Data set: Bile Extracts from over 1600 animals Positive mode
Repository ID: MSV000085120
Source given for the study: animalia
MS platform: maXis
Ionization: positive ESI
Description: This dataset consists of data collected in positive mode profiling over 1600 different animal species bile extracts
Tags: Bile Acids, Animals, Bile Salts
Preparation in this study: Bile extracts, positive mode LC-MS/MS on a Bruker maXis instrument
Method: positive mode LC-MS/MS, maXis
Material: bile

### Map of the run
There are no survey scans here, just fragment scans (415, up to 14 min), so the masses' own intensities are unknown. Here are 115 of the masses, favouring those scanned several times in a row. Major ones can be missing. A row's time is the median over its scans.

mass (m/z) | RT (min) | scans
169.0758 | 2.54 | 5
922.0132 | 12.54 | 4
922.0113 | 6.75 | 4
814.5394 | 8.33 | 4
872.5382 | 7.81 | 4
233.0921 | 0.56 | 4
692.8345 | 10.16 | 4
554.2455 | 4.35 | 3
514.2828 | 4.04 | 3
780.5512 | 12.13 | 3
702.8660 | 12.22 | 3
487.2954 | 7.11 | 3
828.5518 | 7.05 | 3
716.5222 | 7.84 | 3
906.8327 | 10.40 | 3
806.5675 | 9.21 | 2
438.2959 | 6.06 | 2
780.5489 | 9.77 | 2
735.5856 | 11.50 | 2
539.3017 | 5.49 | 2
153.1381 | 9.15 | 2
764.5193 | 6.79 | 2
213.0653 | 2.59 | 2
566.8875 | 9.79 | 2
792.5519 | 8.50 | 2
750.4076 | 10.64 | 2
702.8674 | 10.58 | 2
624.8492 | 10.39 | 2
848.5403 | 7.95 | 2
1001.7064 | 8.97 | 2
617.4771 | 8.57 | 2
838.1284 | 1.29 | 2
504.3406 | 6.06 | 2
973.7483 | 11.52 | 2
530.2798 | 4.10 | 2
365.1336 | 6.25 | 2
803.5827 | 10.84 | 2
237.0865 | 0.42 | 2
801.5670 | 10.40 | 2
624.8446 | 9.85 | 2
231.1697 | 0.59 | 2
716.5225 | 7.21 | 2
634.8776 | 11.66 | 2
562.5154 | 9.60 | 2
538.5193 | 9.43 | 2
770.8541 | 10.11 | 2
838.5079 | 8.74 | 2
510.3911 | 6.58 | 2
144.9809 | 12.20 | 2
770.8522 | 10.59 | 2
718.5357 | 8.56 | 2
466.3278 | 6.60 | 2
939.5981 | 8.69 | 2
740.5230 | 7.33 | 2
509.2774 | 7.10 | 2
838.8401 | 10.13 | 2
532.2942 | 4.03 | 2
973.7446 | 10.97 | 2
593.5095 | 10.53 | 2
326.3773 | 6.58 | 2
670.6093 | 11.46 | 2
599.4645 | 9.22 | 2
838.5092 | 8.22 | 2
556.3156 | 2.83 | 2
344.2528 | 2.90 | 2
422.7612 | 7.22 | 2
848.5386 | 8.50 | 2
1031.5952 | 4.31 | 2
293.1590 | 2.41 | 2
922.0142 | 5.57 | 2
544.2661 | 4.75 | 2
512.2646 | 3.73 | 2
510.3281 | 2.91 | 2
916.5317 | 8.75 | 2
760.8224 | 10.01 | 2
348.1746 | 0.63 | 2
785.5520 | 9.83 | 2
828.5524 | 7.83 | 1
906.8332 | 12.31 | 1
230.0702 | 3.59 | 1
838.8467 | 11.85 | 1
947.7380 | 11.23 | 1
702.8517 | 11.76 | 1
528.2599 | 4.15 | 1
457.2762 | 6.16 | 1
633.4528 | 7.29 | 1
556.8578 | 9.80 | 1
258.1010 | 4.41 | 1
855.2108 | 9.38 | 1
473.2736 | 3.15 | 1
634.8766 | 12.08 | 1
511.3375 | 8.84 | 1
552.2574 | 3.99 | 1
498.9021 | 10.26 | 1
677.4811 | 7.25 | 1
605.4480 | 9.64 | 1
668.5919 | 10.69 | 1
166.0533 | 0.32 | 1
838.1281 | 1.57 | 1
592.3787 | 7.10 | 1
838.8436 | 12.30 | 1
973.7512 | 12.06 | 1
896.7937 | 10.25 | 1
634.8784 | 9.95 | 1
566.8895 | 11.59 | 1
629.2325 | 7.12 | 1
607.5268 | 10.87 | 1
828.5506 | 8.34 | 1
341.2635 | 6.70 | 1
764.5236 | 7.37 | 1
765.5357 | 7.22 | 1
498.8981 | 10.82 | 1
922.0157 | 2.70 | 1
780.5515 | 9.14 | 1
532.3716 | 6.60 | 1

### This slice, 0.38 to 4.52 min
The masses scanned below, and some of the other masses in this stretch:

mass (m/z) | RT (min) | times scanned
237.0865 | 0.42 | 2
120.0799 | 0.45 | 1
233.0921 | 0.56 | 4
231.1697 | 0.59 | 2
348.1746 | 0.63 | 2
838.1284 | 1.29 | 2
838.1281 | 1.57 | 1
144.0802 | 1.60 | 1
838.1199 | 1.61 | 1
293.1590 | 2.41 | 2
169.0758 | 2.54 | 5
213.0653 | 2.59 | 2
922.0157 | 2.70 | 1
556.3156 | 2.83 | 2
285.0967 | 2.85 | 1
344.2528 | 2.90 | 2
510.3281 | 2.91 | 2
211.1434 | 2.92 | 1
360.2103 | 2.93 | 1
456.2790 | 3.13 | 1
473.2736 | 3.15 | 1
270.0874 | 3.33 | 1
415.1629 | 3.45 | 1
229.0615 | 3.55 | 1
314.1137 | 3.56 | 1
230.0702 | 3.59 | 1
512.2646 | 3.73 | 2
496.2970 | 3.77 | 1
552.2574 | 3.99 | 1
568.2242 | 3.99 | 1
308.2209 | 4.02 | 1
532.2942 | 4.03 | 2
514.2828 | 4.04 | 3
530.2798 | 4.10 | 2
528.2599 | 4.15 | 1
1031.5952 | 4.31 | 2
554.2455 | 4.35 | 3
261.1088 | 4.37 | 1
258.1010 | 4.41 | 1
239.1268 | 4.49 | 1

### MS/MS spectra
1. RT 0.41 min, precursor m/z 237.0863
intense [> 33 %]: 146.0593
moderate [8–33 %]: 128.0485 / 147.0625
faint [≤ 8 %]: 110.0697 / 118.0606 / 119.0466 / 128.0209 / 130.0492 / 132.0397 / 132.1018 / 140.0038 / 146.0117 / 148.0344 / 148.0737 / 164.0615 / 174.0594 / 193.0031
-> Ion C11H13N2O4+, likely [M+H]+ of C11H12N2O4; structure open.
Fragment ions:
- m/z 128.0485 C9H6N+
- m/z 146.0593 C9H8NO+
Chance of each structure for C11H12N2O4 [M+H]+:
- 3-(3-hydroxy-2-oxo-2,3-dihydro-1H-indol-3-yl)-alanine, NC(CC1(O)C(=O)Nc2ccccc21)C(=O)O 0.22
- Formylkynurenine, NC(CC(=O)c1ccccc1NC=O)C(=O)O 0.11
- something else 0.67

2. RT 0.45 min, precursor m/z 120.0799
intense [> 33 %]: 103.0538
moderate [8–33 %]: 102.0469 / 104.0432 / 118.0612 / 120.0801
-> The ion is C8H10N+.
Fragment ions:
- m/z 103.0538 C8H7+
- m/z 120.0801 C8H10N+ (precursor)

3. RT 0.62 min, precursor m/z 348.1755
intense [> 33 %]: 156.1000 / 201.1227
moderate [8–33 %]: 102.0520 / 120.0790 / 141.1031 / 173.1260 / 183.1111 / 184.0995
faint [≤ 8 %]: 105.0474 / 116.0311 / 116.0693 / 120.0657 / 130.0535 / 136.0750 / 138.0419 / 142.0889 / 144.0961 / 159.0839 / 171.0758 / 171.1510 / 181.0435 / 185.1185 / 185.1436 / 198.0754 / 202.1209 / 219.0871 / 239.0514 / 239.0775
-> Tentative composition C14H26N3O7+. The call may need more than this one scan.
Fragment ions:
- m/z 116.0693 C5H10NO2+
- m/z 120.0657 C4H10NO3+
- m/z 120.0790 C8H10N+
- m/z 136.0750 C8H10NO+
- m/z 156.1000 C8H14NO2+
- m/z 171.0758 C7H11N2O3+
- m/z 181.0435 C4H9N2O6+
- m/z 183.1111 C9H15N2O2+
- m/z 198.0754 C9H12NO4+
- m/z 201.1227 C9H17N2O3+
- m/z 202.1209 C13H16NO+
- m/z 219.0871 C9H15O6+

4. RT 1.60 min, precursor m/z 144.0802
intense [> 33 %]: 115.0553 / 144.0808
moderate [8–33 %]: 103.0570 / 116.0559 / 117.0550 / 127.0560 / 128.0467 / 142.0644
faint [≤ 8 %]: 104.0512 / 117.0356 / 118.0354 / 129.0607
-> The ion is C10H10N+. A better scan would help confirm this.

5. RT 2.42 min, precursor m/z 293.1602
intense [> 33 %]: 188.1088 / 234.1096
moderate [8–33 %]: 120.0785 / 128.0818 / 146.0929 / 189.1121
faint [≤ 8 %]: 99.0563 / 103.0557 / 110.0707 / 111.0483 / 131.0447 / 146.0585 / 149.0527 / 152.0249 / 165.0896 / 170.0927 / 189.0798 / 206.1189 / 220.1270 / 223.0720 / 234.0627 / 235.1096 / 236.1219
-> Ion C14H21N4O3+, likely [M+H]+ of C14H20N4O3; structure open.

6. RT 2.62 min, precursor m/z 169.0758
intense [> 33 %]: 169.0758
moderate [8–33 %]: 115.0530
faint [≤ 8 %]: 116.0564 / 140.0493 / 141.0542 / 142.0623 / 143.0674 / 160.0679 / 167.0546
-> Tentatively Norharman, c1ccc2c(c1)[nH]c1cnccc12 (C11H8N2, [M+H]+). Class: Indoles and derivatives. A better scan would help confirm this.
Fragment ions:
- m/z 115.0530 C9H7+
- m/z 140.0493 C10H6N+
- m/z 169.0758 C11H9N2+ (precursor)
Chance of each structure for C11H8N2 [M+H]+:
- Norharman, c1ccc2c(c1)[nH]c1cnccc12 0.55
- 5-Carboline, c1ccc2c(c1)[nH]c1ccncc12 0.04
- something else 0.41

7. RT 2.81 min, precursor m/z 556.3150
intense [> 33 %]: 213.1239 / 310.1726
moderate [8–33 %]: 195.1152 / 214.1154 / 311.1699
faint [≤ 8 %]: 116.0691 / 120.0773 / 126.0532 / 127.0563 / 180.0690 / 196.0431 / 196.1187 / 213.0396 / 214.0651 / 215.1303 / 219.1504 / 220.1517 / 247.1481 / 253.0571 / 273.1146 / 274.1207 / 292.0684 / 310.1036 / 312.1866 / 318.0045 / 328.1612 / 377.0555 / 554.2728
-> Ion C29H42N5O6+, likely [M+H]+ of C29H41N5O6; structure open. Class: Polypeptides. A better scan would help confirm this.
Fragment ions:
- m/z 116.0691 C5H10NO2+
- m/z 195.1152 C15H15+
- m/z 213.1239 C10H17N2O3+
- m/z 247.1481 C19H19+
- m/z 311.1699 C14H23N4O4+
Chance of each structure for C29H41N5O6 [M+H]+:
- CC(C)C(NC(=O)C(N)Cc1ccccc1)C(=O)N1CCCC1C(=O)N1CCCC1C(=O)N1CCCC1C(=O)O (in silico) 0.08
- CC(C)C(N)C(=O)NC(Cc1ccccc1)C(=O)N1CCCC1C(=O)N1CCCC1C(=O)N1CCCC1C(=O)O (in silico) 0.04
- something else 0.88

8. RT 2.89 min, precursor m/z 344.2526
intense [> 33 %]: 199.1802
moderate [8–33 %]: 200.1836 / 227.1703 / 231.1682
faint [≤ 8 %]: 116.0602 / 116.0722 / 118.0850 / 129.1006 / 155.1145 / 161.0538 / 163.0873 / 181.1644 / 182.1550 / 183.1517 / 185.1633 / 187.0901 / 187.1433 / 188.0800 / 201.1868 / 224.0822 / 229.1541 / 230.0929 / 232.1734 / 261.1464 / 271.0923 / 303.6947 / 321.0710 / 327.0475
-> Ion C17H34N3O4+, likely [M+H]+ of C17H33N3O4; structure open.
Fragment ions:
- m/z 118.0850 C5H12NO2+
- m/z 187.1433 C9H19N2O2+
- m/z 199.1802 C11H23N2O+
- m/z 231.1682 C11H23N2O3+
Chance of each structure for C17H33N3O4 [M+H]+:
- Leu-Leu-Val, CC(C)CC(N)C(=O)NC(CC(C)C)C(=O)NC(C(=O)O)C(C)C 0.08
- Ile-Leu-Val, CCC(C)C(N)C(=O)NC(CC(C)C)C(=O)NC(C(=O)O)C(C)C 0.03
- something else 0.89

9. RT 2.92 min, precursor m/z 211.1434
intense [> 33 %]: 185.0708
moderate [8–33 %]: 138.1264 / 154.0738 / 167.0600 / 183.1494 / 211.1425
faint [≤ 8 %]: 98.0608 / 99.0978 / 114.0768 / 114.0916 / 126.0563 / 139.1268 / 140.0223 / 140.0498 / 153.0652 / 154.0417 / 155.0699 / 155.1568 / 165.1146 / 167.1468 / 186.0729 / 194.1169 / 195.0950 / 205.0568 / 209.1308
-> The ion is C11H19N2O2+. A better scan would help confirm this. Much of the strong signal is not assigned to this ion.

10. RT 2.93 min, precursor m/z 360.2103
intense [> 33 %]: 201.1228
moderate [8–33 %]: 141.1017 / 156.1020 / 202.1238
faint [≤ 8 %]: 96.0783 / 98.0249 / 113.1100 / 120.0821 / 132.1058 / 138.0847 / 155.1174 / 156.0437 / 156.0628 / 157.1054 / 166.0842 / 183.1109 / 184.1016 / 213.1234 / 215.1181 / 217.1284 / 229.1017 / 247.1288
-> Ion C16H30N3O6+, likely [M+H]+ of C16H29N3O6; structure open.
Fragment ions:
- m/z 141.1017 C7H13N2O+
- m/z 156.1020 C8H14NO2+
- m/z 183.1109 C9H15N2O2+
- m/z 201.1228 C9H17N2O3+
- m/z 213.1234 C10H17N2O3+
Chance of each structure for C16H29N3O6 [M+H]+:
- Asp-Ile-Ile, CCC(C)C(NC(=O)C(NC(=O)C(N)CC(=O)O)C(C)CC)C(=O)O 0.11
- Asp-Leu-Ile, CCC(C)C(NC(=O)C(CC(C)C)NC(=O)C(N)CC(=O)O)C(=O)O 0.08
- Asp-Leu-Leu, CC(C)CC(NC(=O)C(CC(C)C)NC(=O)C(N)CC(=O)O)C(=O)O 0.07
- Asp-Ile-Leu, CCC(C)C(NC(=O)C(N)CC(=O)O)C(=O)NC(CC(C)C)C(=O)O 0.07
- something else 0.67

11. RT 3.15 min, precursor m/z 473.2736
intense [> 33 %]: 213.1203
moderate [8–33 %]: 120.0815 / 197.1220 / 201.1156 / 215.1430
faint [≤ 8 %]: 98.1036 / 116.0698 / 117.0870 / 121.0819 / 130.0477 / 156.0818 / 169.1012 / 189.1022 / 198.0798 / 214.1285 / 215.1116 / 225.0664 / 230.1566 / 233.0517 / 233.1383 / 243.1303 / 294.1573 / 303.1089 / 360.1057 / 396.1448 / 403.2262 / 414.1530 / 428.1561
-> The ion is C25H37N4O5+. A better scan would help confirm this.

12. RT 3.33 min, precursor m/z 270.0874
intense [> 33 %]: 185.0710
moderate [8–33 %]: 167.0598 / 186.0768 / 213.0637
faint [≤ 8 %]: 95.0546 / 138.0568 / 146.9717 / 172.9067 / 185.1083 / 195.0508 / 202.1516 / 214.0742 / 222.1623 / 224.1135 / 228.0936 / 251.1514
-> Tentative formulas, best first: C14H12N3O3+ 0.34. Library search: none.

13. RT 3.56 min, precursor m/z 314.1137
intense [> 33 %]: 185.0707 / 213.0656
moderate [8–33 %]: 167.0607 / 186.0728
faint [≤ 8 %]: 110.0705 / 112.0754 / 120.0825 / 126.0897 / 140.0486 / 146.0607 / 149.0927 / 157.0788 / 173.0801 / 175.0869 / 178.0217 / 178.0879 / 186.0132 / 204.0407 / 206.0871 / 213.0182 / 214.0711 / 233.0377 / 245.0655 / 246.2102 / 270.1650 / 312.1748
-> Ion C16H16N3O4+, likely [M+H]+ of C16H15N3O4; structure open. A better scan would help confirm this.
Fragment ions:
- m/z 110.0705 C5H8N3+
- m/z 112.0754 C6H10NO+
- m/z 140.0486 C10H6N+
- m/z 167.0607 C11H7N2+
- m/z 175.0869 C10H11N2O+
- m/z 185.0707 C11H9N2O+
- m/z 213.0656 C12H9N2O2+

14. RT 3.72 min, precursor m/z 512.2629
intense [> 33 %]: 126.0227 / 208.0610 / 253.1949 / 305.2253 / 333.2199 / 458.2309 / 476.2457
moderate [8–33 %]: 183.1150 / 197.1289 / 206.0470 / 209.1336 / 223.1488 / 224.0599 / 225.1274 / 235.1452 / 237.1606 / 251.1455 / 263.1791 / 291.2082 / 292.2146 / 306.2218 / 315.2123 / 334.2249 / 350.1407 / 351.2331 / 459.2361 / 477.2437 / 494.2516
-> The ion is C26H42NO7S+.
Fragment ions:
- m/z 126.0227 C2H8NO3S+
- m/z 183.1150 C14H15+
- m/z 206.0470 C7H12NO4S+
- m/z 209.1336 C13H21S+
- m/z 225.1274 C16H17O+
- m/z 235.1452 C18H19+
- m/z 251.1455 C15H23OS+
- m/z 253.1949 C19H25+
- m/z 263.1791 C20H23+
- m/z 305.2253 C23H29+
- m/z 306.2218 C19H32NS+
- m/z 315.2123 C21H31S+
- m/z 333.2199 C24H29O+
- m/z 350.1407 C18H24NO4S+
- m/z 476.2457 C26H38NO5S+
- m/z 494.2516 C26H40NO6S+

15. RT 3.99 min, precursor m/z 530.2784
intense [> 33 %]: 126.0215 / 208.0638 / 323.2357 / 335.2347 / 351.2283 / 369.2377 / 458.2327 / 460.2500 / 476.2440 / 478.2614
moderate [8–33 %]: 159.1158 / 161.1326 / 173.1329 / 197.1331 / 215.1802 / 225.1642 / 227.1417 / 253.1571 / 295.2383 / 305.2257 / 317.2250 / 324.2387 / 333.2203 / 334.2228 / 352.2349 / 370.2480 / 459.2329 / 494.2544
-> The ion is C26H44NO8S+.
Fragment ions:
- m/z 126.0215 C2H8NO3S+
- m/z 159.1158 C12H15+
- m/z 161.1326 C12H17+
- m/z 173.1329 C13H17+
- m/z 197.1331 C15H17+
- m/z 208.0638 C7H14NO4S+
- m/z 227.1417 C16H19O+
- m/z 253.1571 C18H21O+
- m/z 295.2383 C22H31+
- m/z 317.2250 C24H29+
- m/z 323.2357 C23H31O+
- m/z 335.2347 C24H31O+
- m/z 351.2283 C24H31O2+
- m/z 369.2377 C24H33O3+
- m/z 458.2327 C26H36NO4S+
- m/z 476.2440 C26H38NO5S+
- m/z 494.2544 C26H40NO6S+
Chance of each structure for C26H43NO8S [M+H]+:
- CC(C=CC(=O)NCCS(=O)(=O)O)C1CCC2C3C(O)C(O)C4CC(O)CCC4(C)C3CC(O)C12C 0.12
- CC(CCC(=O)NCCS(=O)(=O)O)C1CCC2C3C(OO)C=C4CC(O)CCC4(C)C3CC(O)C12C (in silico) 0.03
- something else 0.85

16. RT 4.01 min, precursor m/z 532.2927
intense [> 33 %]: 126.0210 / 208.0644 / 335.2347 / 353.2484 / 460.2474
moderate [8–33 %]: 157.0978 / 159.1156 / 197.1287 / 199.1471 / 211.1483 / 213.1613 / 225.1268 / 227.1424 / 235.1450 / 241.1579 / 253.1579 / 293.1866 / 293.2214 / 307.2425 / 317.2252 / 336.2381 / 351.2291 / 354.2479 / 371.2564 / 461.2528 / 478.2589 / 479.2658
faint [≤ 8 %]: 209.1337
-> Ion C26H46NO8S+, likely [M+H]+ of C26H45NO8S; structure open.
Fragment ions:
- m/z 126.0210 C2H8NO3S+
- m/z 159.1156 C12H15+
- m/z 199.1471 C15H19+
- m/z 208.0644 C7H14NO4S+
- m/z 209.1337 C13H21S+
- m/z 211.1483 C16H19+
- m/z 213.1613 C16H21+
- m/z 225.1268 C16H17O+
- m/z 227.1424 C16H19O+
- m/z 241.1579 C17H21O+
- m/z 253.1579 C18H21O+
- m/z 317.2252 C24H29+
- m/z 335.2347 C24H31O+
- m/z 351.2291 C24H31O2+
- m/z 354.2479 C16H36NO7+
- m/z 371.2564 C24H35O3+
- m/z 460.2474 C26H38NO4S+
- m/z 478.2589 C26H40NO5S+
- m/z 479.2658 C23H43O8S+

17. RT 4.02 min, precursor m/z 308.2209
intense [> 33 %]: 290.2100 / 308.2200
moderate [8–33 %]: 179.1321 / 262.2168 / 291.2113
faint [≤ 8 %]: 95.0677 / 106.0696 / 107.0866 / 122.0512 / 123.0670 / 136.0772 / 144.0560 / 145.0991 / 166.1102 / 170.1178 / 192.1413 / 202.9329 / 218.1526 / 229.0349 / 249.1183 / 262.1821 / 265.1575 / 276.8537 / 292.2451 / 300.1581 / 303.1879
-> Ion C18H30NO3+, likely [M+H]+ of C18H29NO3; structure open. A better scan would help confirm this.
Fragment ions:
- m/z 170.1178 C9H16NO2+
- m/z 218.1526 C14H20NO+
- m/z 262.2168 C17H28NO+
- m/z 290.2100 C18H28NO2+
- m/z 308.2200 C18H30NO3+ (precursor)
Chance of each structure for C18H29NO3 [M+H]+:
- O=C(O)CC1(CN2CC3(CCCCC3)CC2=O)CCCCC1 0.25
- something else 0.75

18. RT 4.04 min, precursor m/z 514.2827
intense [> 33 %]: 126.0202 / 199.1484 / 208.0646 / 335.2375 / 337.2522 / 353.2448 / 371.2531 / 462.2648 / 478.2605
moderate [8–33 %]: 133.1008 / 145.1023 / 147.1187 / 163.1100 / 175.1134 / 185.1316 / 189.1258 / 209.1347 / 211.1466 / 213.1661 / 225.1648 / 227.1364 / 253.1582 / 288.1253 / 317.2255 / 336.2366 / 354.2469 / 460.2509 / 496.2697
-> Elutes with scan 16, and the two masses fit one molecule, C26H45NO8S, as [M+H]+ there and [M+H-H2O]+ here. Without that clue: Tentatively 7-oxo-taurodeoxycholate, CC(CCC(=O)NCCS(=O)(=O)O)C1CCC2C3C(=O)CC4CC(O)CCC4(C)C3CC(O)C12C (C26H43NO7S, [M+H]+). Class: Steroids and steroid derivatives.
Fragment ions:
- m/z 126.0202 C2H8NO3S+
- m/z 133.1008 C10H13+
- m/z 147.1187 C8H19S+
- m/z 163.1100 C11H15O+
- m/z 175.1134 C9H19OS+
- m/z 185.1316 C14H17+
- m/z 189.1258 C13H17O+
- m/z 199.1484 C15H19+
- m/z 208.0646 C7H14NO4S+
- m/z 209.1347 C13H21S+
- m/z 211.1466 C16H19+
- m/z 213.1661 C13H25S+
- m/z 225.1648 C14H25S+
- m/z 253.1582 C18H21O+
- m/z 288.1253 C13H22NO4S+
- m/z 353.2448 C24H33O2+
- m/z 371.2531 C24H35O3+
- m/z 460.2509 C26H38NO4S+
- m/z 478.2605 C26H40NO5S+
- m/z 496.2697 C26H42NO6S+
Chance of each structure for C26H43NO7S [M+H]+:
- 7-oxo-taurodeoxycholate, CC(CCC(=O)NCCS(=O)(=O)O)C1CCC2C3C(=O)CC4CC(O)CCC4(C)C3CC(O)C12C 0.67
- something else 0.33

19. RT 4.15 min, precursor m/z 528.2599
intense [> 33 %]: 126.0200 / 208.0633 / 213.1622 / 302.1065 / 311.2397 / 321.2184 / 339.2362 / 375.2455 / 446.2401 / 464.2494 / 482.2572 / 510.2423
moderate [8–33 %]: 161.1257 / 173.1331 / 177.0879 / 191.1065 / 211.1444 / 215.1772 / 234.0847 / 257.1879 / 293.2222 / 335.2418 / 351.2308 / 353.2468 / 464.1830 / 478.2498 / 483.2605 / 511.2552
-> Tentative composition C26H42NO8S+.
Fragment ions:
- m/z 173.1331 C13H17+
- m/z 191.1065 C12H15O2+
- m/z 208.0633 C7H14NO4S+
- m/z 213.1622 C16H21+
- m/z 215.1772 C16H23+
- m/z 257.1879 C18H25O+
- m/z 302.1065 C13H20NO5S+
- m/z 311.2397 C19H35OS+
- m/z 321.2184 C23H29O+
- m/z 335.2418 C17H35O6+
- m/z 482.2572 C25H40NO6S+

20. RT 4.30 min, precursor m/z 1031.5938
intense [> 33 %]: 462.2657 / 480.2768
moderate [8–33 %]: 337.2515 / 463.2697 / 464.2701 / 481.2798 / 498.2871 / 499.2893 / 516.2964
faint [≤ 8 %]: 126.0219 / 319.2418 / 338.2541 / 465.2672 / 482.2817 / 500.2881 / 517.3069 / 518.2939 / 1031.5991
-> The ion is C52H91N2O14S2+.

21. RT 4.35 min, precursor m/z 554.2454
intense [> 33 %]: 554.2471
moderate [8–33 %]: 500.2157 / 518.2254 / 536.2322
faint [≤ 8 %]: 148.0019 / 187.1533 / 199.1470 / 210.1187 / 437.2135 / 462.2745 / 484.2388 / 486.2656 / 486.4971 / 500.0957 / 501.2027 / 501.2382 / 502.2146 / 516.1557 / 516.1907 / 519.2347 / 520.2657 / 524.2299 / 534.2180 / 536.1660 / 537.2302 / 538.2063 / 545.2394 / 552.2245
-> Tentative composition C29H36N3O8+. A better scan would help confirm this.
Fragment ions:
- m/z 199.1470 C15H19+
- m/z 437.2135 C23H33O8+
- m/z 484.2388 C26H34N3O6+
- m/z 500.2157 C29H30N3O5+
- m/z 501.2027 C29H29N2O6+
- m/z 502.2146 C25H32N3O8+
- m/z 518.2254 C29H32N3O6+
- m/z 536.2322 C29H34N3O7+
- m/z 554.2471 C29H36N3O8+ (precursor)

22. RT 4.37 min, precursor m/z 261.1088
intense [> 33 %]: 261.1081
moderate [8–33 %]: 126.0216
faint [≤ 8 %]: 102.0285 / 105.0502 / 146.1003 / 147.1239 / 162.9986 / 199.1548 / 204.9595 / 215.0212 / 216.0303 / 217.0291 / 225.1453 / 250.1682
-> The ion is C13H18NaO4+. Another ion of the same compound would help confirm this.

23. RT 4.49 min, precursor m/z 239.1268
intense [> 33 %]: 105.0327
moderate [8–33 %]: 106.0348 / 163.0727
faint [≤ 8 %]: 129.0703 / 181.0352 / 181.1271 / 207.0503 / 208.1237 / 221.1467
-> Tentative formulas, best first: C13H19O4+ 0.31. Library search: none.

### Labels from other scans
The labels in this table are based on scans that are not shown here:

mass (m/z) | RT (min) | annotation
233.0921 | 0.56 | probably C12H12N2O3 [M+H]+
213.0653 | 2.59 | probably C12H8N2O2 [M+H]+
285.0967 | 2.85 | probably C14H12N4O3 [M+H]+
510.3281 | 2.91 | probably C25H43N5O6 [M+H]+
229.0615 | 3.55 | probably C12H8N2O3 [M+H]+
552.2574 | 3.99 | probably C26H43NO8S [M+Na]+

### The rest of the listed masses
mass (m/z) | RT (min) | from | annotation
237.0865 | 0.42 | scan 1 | probably C11H12N2O4 [M+H]+
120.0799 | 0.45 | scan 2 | C8H10N+
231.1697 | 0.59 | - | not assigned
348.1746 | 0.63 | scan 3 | tentatively C14H26N3O7+
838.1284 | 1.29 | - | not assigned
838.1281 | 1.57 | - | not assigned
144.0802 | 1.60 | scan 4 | probably C10H10N+
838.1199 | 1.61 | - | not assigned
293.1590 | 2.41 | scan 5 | probably C14H20N4O3 [M+H]+
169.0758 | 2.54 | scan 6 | tentatively Norharman, C11H8N2 [M+H]+
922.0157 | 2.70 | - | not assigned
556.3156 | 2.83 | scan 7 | probably C29H41N5O6 [M+H]+
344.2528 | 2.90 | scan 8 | probably C17H33N3O4 [M+H]+
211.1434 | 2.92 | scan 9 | probably C11H19N2O2+ (the spectrum may be mixed)
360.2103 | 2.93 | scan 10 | probably C16H29N3O6 [M+H]+
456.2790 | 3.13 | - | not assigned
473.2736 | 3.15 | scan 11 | probably C25H37N4O5+
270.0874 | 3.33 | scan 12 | not assigned
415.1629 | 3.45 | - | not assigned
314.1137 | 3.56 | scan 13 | probably C16H15N3O4 [M+H]+
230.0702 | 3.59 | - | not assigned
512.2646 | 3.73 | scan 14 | C26H42NO7S+
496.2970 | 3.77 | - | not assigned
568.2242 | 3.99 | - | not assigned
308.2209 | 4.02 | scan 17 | probably C18H29NO3 [M+H]+
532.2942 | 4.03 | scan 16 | probably C26H45NO8S [M+H]+
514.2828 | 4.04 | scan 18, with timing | tentatively 7-oxo-taurodeoxycholate, C26H43NO7S [M+H]+, though it may just be [M+H-H2O]+ of the molecule that gives 532.2942 (C26H45NO8S)
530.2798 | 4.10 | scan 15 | C26H44NO8S+
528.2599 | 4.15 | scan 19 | tentatively C26H42NO8S+
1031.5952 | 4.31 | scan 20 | C52H91N2O14S2+
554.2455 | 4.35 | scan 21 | tentatively C29H36N3O8+
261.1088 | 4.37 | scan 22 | probably C13H18NaO4+
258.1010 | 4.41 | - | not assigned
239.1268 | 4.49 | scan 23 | not assigned